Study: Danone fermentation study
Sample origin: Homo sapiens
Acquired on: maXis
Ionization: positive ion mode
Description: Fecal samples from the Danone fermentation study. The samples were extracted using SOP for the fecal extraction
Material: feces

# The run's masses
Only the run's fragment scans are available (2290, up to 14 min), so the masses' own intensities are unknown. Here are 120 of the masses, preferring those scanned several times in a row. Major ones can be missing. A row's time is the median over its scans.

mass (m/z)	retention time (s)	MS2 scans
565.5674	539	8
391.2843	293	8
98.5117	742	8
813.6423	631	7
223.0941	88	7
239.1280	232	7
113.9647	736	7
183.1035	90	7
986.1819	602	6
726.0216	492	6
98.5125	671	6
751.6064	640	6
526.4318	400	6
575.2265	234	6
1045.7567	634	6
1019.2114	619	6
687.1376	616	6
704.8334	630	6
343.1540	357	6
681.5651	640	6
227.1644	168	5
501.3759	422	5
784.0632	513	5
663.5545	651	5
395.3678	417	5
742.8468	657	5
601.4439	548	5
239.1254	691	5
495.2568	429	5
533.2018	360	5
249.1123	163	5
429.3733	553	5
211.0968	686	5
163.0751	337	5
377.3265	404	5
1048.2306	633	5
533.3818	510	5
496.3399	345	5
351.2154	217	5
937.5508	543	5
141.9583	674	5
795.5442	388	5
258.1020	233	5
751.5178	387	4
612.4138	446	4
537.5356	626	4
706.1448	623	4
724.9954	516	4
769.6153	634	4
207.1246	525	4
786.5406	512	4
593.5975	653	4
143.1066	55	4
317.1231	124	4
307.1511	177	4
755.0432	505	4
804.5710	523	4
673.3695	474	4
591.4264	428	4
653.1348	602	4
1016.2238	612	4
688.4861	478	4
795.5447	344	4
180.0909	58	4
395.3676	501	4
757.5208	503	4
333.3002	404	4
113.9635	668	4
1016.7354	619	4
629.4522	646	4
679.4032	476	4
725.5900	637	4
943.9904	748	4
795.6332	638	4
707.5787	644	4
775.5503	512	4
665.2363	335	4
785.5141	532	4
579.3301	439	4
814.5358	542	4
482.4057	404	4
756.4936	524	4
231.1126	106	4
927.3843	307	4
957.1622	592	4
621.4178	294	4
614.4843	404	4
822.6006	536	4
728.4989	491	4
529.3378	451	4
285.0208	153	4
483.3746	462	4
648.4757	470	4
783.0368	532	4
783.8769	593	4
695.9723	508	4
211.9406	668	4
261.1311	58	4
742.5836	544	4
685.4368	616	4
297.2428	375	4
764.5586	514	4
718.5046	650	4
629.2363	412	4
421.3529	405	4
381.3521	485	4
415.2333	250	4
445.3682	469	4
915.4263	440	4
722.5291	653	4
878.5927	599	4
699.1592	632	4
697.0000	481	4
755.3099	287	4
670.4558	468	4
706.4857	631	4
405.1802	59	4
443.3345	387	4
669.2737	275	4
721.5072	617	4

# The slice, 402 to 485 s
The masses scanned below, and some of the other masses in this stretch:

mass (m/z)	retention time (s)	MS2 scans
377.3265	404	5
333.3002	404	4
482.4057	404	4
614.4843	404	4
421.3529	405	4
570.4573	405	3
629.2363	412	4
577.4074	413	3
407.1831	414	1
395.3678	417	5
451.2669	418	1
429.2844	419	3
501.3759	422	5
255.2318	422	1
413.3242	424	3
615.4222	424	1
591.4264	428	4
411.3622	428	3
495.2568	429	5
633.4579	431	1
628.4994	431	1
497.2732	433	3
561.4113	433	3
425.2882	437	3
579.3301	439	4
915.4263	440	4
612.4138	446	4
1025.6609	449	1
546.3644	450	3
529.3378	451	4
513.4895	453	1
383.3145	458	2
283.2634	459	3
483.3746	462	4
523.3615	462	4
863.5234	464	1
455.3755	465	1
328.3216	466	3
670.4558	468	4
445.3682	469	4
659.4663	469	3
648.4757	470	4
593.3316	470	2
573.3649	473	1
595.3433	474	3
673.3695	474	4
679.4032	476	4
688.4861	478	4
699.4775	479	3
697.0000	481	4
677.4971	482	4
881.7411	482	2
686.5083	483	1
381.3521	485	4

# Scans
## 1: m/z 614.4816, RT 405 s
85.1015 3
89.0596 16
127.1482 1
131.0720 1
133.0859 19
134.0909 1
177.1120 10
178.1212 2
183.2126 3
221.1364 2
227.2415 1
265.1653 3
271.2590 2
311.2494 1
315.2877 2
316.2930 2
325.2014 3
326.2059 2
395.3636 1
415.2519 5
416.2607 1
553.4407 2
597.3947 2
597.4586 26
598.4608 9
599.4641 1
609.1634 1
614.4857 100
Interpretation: Tentatively CCCCCCCCCCCCCOCCOCCOCCOCCOCCOCCOCCOCCOCCO or a related isomer (C31H64O10, [M+NH4]+). (p = 0.51). Likely class: Organooxygen compounds.
Possible structures for C31H64O10 [M+NH4]+ (probability):
  CCCCCCCCCCCCCOCCOCCOCCOCCOCCOCCOCCOCCOCCO (0.37)
  CC(C)CCCCCCCCCCOCCOCCOCCOCCOCCOCCOCCOCCOCCO (0.06)
  CCCCCCCCCCC(C)COCCOCCOCCOCCOCCOCCOCCOCCOCCO (0.04)
  other (0.53)
Fragment ions:
  m/z 597.4586 C31H65O10+ loss of NH3
  m/z 415.2519 C18H39O10+
  m/z 325.2014 C18H29O5+
  m/z 315.2877 C19H39O3+
  m/z 265.1653 C12H25O6+
  m/z 177.1120 C8H17O4+
  m/z 133.0859 C6H13O3+
  m/z 127.1482 C9H19+
  m/z 89.0596 C4H9O2+
  m/z 85.1015 C6H13+

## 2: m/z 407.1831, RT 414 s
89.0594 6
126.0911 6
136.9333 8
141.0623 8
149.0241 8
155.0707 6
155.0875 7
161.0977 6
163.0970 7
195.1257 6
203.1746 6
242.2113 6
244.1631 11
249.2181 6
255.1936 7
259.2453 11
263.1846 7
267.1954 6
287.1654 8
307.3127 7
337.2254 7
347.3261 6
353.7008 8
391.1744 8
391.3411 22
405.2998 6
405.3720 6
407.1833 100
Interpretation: By mass alone: 155.0707 C8H11O3+, 89.0594 C4H9O2+.

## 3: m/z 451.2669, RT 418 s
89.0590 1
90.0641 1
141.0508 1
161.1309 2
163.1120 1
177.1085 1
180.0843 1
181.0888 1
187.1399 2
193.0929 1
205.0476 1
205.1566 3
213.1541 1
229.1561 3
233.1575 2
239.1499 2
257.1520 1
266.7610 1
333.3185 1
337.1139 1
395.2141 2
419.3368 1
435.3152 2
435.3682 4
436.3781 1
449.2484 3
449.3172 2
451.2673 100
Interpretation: The ion is C23H40NaO7+. This ion alone may not settle the call.

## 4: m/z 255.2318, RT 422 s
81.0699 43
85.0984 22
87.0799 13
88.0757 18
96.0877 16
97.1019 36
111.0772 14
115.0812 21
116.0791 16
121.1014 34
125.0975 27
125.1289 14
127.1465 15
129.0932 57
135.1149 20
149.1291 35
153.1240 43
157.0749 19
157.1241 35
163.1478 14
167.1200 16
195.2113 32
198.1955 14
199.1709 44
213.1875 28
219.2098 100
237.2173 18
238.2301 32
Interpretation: The ion is C16H31O2+. Much of the strong signal is not assigned to this ion.

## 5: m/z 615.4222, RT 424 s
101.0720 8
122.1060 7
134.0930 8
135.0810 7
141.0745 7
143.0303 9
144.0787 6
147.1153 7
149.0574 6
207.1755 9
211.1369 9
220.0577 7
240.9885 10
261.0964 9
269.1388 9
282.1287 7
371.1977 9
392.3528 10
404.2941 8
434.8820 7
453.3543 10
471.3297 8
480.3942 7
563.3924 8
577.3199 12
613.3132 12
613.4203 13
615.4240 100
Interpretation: Best ion formula, uncertain: C35H60NaO7+. This scan alone may not settle the call.

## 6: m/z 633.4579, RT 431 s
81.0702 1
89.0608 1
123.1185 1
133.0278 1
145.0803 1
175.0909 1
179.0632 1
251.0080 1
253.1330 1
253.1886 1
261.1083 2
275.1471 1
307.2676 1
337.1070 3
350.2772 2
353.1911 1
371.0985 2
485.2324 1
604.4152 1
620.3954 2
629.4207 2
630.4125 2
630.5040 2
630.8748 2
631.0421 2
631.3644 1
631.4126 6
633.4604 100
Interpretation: By mass alone: 81.0702 C6H9+.

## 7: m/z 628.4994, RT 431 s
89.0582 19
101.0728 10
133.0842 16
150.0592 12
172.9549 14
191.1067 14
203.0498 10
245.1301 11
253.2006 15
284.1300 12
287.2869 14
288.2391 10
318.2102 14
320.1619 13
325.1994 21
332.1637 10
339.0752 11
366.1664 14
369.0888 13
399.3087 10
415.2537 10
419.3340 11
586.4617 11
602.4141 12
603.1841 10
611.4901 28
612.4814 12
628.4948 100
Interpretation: Best ion formula, uncertain: C32H70NO10+. This scan alone may not settle the call.

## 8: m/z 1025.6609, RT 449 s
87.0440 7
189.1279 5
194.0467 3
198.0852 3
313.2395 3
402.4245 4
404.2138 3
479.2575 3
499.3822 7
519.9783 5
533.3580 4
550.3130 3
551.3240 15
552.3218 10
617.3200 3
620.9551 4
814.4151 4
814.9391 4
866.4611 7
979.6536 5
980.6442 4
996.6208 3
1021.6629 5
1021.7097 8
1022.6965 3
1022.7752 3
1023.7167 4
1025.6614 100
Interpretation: Mass differences fit CH2O2 to 979.6536. By mass alone: 87.0440 C4H7O2+.

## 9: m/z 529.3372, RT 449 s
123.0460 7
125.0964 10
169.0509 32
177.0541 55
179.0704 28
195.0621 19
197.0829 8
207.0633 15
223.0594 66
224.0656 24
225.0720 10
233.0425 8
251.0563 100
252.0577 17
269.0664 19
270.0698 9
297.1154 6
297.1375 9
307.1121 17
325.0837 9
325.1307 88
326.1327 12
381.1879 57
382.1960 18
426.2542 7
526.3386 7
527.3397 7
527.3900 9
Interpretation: Best ion formula, uncertain: C28H49O9+. This scan alone may not settle the call.

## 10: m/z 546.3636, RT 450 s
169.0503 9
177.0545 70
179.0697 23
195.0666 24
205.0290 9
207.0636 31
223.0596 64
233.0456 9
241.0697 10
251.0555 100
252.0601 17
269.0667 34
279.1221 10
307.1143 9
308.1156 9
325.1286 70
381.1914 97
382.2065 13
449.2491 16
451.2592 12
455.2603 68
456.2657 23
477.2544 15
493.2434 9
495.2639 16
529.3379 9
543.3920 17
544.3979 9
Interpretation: Best ion formula, uncertain: C28H52NO9+. This ion alone may not settle the call.

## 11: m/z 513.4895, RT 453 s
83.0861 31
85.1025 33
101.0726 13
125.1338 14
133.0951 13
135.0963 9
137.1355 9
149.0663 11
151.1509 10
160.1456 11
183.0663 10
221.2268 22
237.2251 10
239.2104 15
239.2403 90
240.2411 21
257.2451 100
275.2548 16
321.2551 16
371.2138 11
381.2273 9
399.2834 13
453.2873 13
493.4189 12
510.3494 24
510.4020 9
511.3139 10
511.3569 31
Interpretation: Best ion formula, uncertain: C32H65O4+. This scan alone may not settle the call. Much of the strong signal is not assigned to this ion.

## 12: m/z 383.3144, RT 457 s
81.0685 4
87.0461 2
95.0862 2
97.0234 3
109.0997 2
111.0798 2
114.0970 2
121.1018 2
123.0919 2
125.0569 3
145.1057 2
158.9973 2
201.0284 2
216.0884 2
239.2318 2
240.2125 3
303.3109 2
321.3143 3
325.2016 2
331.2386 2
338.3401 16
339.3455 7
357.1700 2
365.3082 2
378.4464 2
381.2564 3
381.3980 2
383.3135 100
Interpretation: By mass alone: 123.0919 C7H11N2+, 121.1018 C9H13+, 95.0862 C7H11+.

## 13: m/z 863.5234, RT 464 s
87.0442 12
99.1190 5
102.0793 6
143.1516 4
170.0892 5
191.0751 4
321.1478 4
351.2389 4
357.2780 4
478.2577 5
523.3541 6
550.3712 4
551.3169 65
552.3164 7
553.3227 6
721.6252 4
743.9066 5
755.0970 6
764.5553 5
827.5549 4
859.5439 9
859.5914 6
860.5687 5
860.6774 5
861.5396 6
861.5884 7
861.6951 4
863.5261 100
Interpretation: By mass alone: 87.0442 C4H7O2+.

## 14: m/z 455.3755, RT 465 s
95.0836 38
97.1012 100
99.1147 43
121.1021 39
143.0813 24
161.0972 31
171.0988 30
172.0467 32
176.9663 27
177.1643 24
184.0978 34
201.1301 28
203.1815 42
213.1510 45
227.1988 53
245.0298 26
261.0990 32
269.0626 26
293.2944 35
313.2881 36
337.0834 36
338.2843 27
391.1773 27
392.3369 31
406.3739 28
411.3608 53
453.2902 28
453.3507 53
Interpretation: By mass alone: 143.0813 C6H11N2O2+, 97.1012 C7H13+.

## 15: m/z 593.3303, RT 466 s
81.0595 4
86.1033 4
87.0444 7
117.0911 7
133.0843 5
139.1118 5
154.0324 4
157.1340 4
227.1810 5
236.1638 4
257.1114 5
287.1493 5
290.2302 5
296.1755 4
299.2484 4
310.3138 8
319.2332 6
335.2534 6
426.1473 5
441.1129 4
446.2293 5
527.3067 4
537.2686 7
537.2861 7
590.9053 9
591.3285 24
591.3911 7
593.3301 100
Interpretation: Mass differences fit C4H8 to 537.2686. By mass alone: 157.1340 C8H17N2O+, 139.1118 C9H15O+, 117.0911 C6H13O2+, 87.0444 C4H7O2+.

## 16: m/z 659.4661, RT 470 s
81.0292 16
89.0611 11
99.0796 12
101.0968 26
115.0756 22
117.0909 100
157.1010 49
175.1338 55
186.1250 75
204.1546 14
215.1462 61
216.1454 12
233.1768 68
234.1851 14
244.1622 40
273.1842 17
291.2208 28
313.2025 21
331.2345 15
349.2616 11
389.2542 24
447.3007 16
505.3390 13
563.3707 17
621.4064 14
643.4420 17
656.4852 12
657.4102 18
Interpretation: By mass alone: 157.1010 C12H13+, 115.0756 C6H11O2+, 101.0968 C6H13O+.

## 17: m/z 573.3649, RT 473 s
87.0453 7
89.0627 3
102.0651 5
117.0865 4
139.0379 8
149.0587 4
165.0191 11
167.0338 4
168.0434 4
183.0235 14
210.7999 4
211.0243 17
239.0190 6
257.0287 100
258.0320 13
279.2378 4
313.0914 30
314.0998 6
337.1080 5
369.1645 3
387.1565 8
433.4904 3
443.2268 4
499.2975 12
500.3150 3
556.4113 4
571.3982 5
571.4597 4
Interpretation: Best ion formula, uncertain: C30H53O10+. (p = 0.74).
Fragment ions:
  m/z 443.2268 C22H35O9+
  m/z 313.0914 C14H17O8+
  m/z 257.0287 C10H9O8+
  m/z 239.0190 C10H7O7+
  m/z 211.0243 C9H7O6+
  m/z 139.0379 C7H7O3+

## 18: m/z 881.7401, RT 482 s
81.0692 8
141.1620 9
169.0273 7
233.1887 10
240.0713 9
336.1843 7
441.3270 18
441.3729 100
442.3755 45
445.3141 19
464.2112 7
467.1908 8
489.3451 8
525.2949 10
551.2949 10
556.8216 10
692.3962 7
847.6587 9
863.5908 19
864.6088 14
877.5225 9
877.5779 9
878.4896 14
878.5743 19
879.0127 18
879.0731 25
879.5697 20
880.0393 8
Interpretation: Best ion formula, uncertain: C60H97O4+. This scan alone may not settle the call. Much of the strong signal is not assigned to this ion.

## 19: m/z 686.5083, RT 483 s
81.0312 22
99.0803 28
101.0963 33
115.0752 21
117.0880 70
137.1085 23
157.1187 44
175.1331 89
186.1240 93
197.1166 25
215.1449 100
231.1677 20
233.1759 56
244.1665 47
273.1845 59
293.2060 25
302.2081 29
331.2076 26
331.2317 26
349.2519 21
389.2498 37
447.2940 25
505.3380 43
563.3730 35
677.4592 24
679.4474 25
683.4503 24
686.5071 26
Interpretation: By mass alone: 101.0963 C6H13O+.

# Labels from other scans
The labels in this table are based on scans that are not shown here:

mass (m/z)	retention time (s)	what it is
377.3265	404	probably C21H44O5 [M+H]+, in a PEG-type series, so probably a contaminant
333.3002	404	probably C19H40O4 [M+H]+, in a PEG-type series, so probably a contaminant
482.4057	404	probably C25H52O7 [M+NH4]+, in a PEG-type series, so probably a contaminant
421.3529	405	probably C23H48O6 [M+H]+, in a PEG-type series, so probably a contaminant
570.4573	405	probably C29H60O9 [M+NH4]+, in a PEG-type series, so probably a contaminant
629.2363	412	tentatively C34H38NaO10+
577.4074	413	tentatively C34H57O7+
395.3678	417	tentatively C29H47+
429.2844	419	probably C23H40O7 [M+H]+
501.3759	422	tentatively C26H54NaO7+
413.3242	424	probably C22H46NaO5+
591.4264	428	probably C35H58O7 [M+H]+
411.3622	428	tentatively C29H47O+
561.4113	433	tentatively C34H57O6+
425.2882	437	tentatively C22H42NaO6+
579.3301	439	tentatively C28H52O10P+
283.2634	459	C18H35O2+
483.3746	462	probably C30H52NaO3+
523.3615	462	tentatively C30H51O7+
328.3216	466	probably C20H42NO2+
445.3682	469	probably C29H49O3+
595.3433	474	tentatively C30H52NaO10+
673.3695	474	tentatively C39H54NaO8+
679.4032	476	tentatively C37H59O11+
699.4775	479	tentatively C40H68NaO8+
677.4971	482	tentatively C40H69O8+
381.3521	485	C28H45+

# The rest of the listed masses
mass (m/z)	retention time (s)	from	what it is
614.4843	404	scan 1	tentatively CCCCCCCCCCCCCOCCOCCOCCOCCOCCOCCOCCOCCOCCO or an isomer, C31H64O10 [M+NH4]+, usually a lab contaminant
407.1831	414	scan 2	unassigned
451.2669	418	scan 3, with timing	probably [M+Na]+ of the molecule that gives 429.2844 (C23H40O7)
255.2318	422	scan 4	probably C16H31O2+ (the spectrum may be mixed)
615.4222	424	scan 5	tentatively C35H60NaO7+
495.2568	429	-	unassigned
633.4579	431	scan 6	unassigned
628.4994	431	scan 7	tentatively C32H70NO10+
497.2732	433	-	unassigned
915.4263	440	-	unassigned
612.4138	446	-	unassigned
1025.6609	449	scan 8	unassigned
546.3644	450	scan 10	tentatively C28H52NO9+
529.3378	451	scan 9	tentatively C28H49O9+
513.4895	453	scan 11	tentatively C32H65O4+ (the spectrum may be mixed)
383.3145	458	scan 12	unassigned
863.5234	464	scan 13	unassigned
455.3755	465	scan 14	unassigned
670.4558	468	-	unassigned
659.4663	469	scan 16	unassigned
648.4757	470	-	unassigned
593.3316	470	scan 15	unassigned
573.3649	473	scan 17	tentatively C30H53O10+
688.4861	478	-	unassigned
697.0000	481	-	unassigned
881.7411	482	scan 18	tentatively C60H97O4+ (the spectrum may be mixed)
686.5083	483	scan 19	unassigned

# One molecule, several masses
- At 419 s, 2 masses probably come from one molecule, C23H40O7: 429.2844 [M+H]+ and 451.2669 [M+Na]+.